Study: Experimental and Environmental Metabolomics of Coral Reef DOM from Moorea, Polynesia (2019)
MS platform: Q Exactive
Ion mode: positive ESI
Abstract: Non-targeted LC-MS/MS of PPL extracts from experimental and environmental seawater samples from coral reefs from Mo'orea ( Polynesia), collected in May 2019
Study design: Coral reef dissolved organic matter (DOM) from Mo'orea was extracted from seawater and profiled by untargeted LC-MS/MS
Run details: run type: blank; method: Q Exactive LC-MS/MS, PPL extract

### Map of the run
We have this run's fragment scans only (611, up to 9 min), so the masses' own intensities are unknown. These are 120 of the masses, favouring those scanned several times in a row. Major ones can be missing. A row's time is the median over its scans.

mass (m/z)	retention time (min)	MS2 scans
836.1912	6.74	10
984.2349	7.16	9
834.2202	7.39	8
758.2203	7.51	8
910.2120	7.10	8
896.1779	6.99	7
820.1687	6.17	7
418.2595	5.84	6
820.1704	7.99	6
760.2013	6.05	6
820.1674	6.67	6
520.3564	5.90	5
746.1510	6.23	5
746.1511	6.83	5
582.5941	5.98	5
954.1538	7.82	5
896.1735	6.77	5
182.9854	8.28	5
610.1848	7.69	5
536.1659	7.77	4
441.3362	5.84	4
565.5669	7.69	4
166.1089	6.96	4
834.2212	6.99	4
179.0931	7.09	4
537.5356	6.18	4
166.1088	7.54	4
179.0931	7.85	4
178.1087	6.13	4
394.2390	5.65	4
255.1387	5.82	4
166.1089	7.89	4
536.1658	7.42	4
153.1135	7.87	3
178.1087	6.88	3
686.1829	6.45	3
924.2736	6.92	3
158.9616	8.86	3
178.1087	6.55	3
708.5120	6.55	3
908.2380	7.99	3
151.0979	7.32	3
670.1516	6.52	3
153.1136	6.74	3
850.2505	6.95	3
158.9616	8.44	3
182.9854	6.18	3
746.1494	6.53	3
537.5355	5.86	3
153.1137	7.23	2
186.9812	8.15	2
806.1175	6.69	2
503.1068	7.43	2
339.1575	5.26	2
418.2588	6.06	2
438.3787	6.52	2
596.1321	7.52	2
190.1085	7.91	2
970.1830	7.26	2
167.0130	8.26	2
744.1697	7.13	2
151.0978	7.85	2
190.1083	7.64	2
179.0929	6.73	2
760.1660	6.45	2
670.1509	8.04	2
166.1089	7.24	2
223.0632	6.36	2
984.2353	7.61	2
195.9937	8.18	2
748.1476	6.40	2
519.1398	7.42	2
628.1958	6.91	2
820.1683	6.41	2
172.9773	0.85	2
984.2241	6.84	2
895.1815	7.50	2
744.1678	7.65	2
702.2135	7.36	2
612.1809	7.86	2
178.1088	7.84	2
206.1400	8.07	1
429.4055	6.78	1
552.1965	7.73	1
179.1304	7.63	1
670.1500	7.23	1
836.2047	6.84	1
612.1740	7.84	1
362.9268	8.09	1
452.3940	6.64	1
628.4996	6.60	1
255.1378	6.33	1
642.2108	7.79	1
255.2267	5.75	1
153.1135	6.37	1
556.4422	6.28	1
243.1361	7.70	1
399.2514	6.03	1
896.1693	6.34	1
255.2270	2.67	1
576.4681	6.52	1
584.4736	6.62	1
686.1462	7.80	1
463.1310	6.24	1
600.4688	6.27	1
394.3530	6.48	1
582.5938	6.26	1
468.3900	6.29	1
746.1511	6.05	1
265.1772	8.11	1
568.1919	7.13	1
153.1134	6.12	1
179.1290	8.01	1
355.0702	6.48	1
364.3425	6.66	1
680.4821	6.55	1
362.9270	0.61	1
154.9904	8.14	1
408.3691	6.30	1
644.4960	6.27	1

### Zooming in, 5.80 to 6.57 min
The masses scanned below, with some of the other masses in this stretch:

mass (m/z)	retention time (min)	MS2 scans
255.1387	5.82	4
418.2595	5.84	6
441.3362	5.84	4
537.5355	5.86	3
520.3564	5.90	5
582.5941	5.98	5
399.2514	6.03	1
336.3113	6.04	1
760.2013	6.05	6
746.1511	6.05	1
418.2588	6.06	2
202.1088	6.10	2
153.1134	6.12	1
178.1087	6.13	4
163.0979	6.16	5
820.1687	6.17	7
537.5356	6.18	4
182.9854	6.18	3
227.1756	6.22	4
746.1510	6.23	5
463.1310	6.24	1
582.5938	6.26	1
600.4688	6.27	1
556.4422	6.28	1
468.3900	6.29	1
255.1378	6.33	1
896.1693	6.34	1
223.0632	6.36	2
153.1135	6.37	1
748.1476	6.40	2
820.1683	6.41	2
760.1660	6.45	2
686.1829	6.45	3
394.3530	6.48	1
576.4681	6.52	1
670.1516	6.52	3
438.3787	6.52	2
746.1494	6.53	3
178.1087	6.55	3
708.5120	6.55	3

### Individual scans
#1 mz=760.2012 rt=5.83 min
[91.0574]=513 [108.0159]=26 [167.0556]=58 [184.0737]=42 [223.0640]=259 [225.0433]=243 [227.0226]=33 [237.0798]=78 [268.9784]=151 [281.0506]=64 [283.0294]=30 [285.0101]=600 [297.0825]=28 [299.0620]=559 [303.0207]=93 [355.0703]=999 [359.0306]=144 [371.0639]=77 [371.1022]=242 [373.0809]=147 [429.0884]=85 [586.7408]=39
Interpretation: Reads as siloxane background ion. (p = 0.95)

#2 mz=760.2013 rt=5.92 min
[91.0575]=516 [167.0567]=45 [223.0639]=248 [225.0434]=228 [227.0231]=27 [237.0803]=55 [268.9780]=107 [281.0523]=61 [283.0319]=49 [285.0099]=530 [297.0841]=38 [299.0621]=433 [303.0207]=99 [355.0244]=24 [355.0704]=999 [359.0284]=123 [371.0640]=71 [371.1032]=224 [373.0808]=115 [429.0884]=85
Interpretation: Reads as siloxane background ion. (p = 0.95)

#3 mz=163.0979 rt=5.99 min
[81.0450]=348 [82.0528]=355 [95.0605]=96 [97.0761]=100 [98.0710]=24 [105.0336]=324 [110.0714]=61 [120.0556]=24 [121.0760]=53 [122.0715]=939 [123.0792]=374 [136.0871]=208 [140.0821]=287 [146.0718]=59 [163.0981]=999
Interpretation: Ion formula C8H11N4+; adduct and structure open. (p = 1.00).
Peaks: 163.0981 = precursor; 146.0718 = C8H8N3+ (loss of NH3); 136.0871 = C7H10N3+ (loss of HCN); 123.0792 = C6H9N3+•; 122.0715 = C6H8N3+ (loss of C2H3N); 121.0760 = C7H9N2+ (loss of CH2N2); 110.0714 = C5H8N3+ (loss of C3H3N); 97.0761 = C5H9N2+ (loss of C3H2N2); 95.0605 = C5H7N2+ (loss of C3H4N2); 81.0450 = C4H5N2+ (loss of C4H6N2)

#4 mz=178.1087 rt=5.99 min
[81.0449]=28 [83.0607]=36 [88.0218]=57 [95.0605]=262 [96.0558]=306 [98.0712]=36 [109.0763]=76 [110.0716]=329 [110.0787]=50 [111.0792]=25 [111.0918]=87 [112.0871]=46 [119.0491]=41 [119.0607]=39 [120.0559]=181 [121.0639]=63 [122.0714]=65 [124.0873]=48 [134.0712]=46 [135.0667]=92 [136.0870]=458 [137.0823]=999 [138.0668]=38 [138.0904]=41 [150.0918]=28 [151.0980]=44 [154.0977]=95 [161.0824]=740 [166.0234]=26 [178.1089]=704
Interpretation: Ion formula C8H12N5+; adduct and structure open. (p = 1.00).
Peaks: 178.1089 = precursor; 161.0824 = C8H9N4+ (loss of NH3); 151.0980 = C7H11N4+ (loss of HCN); 137.0823 = C6H9N4+ (loss of C2H3N); 136.0870 = C7H10N3+ (loss of CH2N2); 135.0667 = C6H7N4+ (loss of C2H5N); 134.0712 = C7H8N3+ (loss of CH4N2); 124.0873 = C6H10N3+ (loss of C2H2N2); 122.0714 = C6H8N3+ (loss of C2H4N2); 120.0559 = C6H6N3+ (loss of C2H6N2); 112.0871 = C5H10N3+ (loss of C3H2N2); 111.0918 = C6H11N2+ (loss of C2HN3); 110.0716 = C5H8N3+ (loss of C3H4N2); 109.0763 = C6H9N2+ (loss of C2H3N3); 96.0558 = C4H6N3+ (loss of C4H6N2); 95.0605 = C5H7N2+ (loss of C3H5N3)

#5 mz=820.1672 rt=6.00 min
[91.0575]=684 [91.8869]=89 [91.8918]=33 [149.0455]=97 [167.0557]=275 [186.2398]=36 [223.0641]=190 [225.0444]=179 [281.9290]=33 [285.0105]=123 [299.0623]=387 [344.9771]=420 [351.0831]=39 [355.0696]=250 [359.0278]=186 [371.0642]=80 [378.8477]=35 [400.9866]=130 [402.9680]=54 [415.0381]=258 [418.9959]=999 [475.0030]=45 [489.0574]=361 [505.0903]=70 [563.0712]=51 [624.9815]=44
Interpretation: Reads as siloxane background ion. (p = 0.95)

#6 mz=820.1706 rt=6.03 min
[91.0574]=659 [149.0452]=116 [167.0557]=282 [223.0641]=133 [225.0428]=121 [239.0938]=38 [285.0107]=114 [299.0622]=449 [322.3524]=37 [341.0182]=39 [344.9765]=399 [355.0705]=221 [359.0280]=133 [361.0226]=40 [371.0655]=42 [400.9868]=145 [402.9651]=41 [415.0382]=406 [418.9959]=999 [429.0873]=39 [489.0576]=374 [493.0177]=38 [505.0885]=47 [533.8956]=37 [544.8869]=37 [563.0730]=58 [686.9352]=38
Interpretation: Reads as siloxane background ion. (p = 0.95)

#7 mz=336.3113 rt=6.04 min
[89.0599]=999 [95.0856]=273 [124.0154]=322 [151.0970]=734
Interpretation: [M+NH4]+ of C18H38O4; a weak lead is Triethylene Glycol Monododecyl Ether, CCCCCCCCCCCCOCCOCCOCCO or something close to it. A better scan would help confirm this. (p = 0.64).
Peaks: 151.0970 = C6H15O4+ (loss of C12H27N); 95.0856 = C7H11+

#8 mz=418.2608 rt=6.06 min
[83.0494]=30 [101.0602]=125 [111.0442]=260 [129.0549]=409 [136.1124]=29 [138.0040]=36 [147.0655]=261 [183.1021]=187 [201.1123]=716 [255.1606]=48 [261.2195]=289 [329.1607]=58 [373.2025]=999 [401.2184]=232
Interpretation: Losses from the precursor: C2H7N to 373.2025. By mass alone: 147.0655 C6H11O4+, 129.0549 C6H9O3+, 111.0442 C6H7O2+, 101.0602 C5H9O2+.

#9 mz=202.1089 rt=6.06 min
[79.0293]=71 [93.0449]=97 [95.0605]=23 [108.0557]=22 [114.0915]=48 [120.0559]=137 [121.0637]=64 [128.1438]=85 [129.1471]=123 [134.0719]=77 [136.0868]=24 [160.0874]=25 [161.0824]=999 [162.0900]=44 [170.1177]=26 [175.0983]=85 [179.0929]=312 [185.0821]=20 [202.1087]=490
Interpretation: Ion formula C10H12N5+; adduct and structure open. (p = 0.99).
Peaks: 202.1087 = precursor; 175.0983 = C9H11N4+ (loss of HCN); 161.0824 = C8H9N4+ (loss of C2H3N); 134.0719 = C7H8N3+ (loss of C3H4N2); 120.0559 = C6H6N3+ (loss of C4H6N2); 93.0449 = C5H5N2+ (loss of C5H7N3); 79.0293 = C4H3N2+ (loss of C6H9N3)

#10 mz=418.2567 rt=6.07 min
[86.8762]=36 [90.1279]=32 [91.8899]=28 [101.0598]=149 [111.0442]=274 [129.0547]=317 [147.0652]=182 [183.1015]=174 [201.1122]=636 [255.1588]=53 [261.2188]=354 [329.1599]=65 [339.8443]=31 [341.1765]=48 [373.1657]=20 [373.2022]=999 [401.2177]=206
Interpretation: Best ion formula, uncertain: C22H37NNaO5+. This ion alone may not settle the call. (p = 0.86).
Peaks: 261.2188 = C16H30NaO+ (loss of C6H7NO4); 255.1588 = C14H23O4+ (loss of C8H14NNaO); 201.1122 = C10H17O4+; 183.1015 = C10H15O3+; 147.0652 = C6H11O4+; 129.0547 = C6H9O3+; 111.0442 = C6H7O2+; 101.0598 = C5H9O2+

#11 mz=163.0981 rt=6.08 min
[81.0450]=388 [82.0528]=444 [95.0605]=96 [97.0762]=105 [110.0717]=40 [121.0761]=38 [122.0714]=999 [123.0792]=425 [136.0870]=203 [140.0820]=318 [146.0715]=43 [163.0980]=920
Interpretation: Ion formula C8H11N4+; adduct and structure open. (p = 1.00).
Peaks: 163.0980 = precursor; 146.0715 = C8H8N3+ (loss of NH3); 136.0870 = C7H10N3+ (loss of HCN); 123.0792 = C6H9N3+•; 122.0714 = C6H8N3+ (loss of C2H3N); 110.0717 = C5H8N3+ (loss of C3H3N); 97.0762 = C5H9N2+ (loss of C3H2N2); 95.0605 = C5H7N2+ (loss of C3H4N2); 81.0450 = C4H5N2+ (loss of C4H6N2)

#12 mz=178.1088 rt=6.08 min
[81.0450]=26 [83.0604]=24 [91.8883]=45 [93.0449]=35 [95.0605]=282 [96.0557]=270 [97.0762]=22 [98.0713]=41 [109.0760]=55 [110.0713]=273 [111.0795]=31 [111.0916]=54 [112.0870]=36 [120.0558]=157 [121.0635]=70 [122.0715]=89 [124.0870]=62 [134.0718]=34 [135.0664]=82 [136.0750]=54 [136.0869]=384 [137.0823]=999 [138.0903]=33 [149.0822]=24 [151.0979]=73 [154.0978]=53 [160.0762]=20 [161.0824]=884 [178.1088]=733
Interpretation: Ion formula C8H12N5+; adduct and structure open. (p = 1.00).
Peaks: 178.1088 = precursor; 161.0824 = C8H9N4+ (loss of NH3); 151.0979 = C7H11N4+ (loss of HCN); 137.0823 = C6H9N4+ (loss of C2H3N); 136.0869 = C7H10N3+ (loss of CH2N2); 135.0664 = C6H7N4+ (loss of C2H5N); 124.0870 = C6H10N3+ (loss of C2H2N2); 122.0715 = C6H8N3+ (loss of C2H4N2); 120.0558 = C6H6N3+ (loss of C2H6N2); 111.0916 = C6H11N2+ (loss of C2HN3); 110.0713 = C5H8N3+ (loss of C3H4N2); 109.0760 = C6H9N2+ (loss of C2H3N3); 98.0713 = C4H8N3+ (loss of C4H4N2); 96.0557 = C4H6N3+ (loss of C4H6N2); 95.0605 = C5H7N2+ (loss of C3H5N3)

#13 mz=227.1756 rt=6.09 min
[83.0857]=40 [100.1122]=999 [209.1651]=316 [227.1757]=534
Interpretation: Ion formula C12H23N2O2+; adduct and structure open. (p = 1.00).
Peaks: 227.1757 = precursor; 209.1651 = C12H21N2O+ (loss of H2O); 100.1122 = C6H14N+ (loss of C6H9NO2)

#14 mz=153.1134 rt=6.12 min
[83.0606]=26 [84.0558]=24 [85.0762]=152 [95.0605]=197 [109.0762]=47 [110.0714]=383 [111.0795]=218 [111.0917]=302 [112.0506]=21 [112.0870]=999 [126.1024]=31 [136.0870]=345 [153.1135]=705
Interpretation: Ion formula C7H13N4+; adduct and structure open. (p = 1.00).
Peaks: 153.1135 = precursor; 136.0870 = C7H10N3+ (loss of NH3); 112.0870 = C5H10N3+ (loss of C2H3N); 111.0917 = C6H11N2+ (loss of CH2N2); 110.0714 = C5H8N3+ (loss of C2H5N); 109.0762 = C6H9N2+ (loss of CH4N2); 95.0605 = C5H7N2+ (loss of C2H6N2); 85.0762 = C4H9N2+ (loss of C3H4N2)

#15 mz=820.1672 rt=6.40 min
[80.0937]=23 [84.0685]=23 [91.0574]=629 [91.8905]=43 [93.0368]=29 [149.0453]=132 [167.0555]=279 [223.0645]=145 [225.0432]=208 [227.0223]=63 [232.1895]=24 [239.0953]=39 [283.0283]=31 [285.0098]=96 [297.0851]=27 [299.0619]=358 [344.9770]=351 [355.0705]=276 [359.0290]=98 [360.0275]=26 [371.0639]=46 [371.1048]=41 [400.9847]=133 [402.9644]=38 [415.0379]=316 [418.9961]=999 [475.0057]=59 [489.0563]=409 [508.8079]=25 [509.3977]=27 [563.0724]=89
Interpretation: Reads as siloxane background ion. (p = 0.95)

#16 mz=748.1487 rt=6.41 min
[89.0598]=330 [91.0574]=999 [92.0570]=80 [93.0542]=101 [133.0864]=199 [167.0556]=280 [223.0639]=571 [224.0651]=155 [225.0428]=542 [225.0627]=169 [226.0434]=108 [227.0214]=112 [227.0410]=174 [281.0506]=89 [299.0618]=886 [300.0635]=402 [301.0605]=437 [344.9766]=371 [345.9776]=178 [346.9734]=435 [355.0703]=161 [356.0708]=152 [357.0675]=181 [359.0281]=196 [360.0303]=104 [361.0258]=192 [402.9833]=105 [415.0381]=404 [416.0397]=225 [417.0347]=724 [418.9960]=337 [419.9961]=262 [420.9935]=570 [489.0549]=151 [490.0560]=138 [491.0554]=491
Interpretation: By mass alone: 133.0864 C6H13O3+, 93.0542 C3H9O3+, 89.0598 C4H9O2+. Commonly read as 133.0864 (polyethylene glycol unit), 89.0598 (polyethylene glycol unit), though other structures fit.

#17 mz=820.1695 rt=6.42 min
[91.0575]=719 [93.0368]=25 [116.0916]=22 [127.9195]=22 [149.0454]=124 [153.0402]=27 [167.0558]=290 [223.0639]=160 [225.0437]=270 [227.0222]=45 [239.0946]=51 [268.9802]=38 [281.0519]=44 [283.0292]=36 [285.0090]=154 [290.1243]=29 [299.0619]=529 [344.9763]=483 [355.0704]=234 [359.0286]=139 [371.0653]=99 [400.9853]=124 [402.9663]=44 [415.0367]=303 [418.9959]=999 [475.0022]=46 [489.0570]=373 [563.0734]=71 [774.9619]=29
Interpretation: Reads as siloxane background ion. (p = 0.95)

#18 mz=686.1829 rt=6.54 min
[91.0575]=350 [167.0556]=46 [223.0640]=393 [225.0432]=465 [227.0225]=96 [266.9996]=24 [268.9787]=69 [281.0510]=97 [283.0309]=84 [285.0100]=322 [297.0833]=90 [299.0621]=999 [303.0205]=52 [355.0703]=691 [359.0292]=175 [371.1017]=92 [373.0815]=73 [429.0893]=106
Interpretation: Reads as siloxane background ion. (p = 0.95)

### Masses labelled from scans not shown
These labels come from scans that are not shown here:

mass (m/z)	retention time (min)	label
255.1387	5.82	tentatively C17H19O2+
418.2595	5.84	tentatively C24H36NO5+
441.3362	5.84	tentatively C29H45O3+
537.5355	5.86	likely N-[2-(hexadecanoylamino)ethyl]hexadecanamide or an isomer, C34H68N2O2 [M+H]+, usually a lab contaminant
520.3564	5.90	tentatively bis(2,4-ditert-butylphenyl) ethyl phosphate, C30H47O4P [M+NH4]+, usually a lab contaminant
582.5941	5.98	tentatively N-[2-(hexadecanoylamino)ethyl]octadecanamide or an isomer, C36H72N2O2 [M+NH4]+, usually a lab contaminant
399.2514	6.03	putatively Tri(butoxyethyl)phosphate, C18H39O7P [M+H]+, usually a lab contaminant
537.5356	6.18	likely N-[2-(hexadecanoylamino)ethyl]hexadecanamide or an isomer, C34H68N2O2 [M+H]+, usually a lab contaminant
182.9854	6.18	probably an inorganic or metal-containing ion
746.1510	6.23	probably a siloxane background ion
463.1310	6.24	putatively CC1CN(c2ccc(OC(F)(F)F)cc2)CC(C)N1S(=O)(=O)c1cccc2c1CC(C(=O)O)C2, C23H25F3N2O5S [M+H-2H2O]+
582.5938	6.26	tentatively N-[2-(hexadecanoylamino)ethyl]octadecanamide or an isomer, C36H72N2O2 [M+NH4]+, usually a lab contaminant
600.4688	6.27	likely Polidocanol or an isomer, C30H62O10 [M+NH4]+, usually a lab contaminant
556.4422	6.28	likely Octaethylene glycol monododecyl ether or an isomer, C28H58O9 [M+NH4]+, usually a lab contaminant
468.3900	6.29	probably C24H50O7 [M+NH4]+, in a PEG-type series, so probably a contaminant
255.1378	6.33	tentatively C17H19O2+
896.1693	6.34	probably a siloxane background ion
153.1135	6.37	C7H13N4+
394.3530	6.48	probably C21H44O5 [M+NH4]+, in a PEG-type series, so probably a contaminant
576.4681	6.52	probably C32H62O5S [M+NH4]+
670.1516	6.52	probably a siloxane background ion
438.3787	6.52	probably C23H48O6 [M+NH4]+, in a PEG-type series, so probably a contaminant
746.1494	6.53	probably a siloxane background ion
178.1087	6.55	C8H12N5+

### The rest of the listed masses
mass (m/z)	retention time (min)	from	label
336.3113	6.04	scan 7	tentatively Triethylene Glycol Monododecyl Ether or an isomer, C18H38O4 [M+NH4]+, usually a lab contaminant
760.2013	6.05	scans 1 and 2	probably a siloxane background ion
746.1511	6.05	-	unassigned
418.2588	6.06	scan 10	tentatively C22H37NNaO5+
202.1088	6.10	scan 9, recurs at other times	C10H12N5+ (perhaps background, or a peak's tail)
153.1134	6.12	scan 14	C7H13N4+
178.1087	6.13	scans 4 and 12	C8H12N5+
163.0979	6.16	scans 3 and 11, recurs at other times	C8H11N4+ (perhaps background, or a peak's tail)
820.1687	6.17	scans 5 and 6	probably a siloxane background ion
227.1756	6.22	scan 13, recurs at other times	C12H23N2O2+ (perhaps background, or a peak's tail)
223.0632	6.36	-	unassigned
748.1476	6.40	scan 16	unassigned
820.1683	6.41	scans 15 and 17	probably a siloxane background ion
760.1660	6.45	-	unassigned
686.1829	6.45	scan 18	probably a siloxane background ion
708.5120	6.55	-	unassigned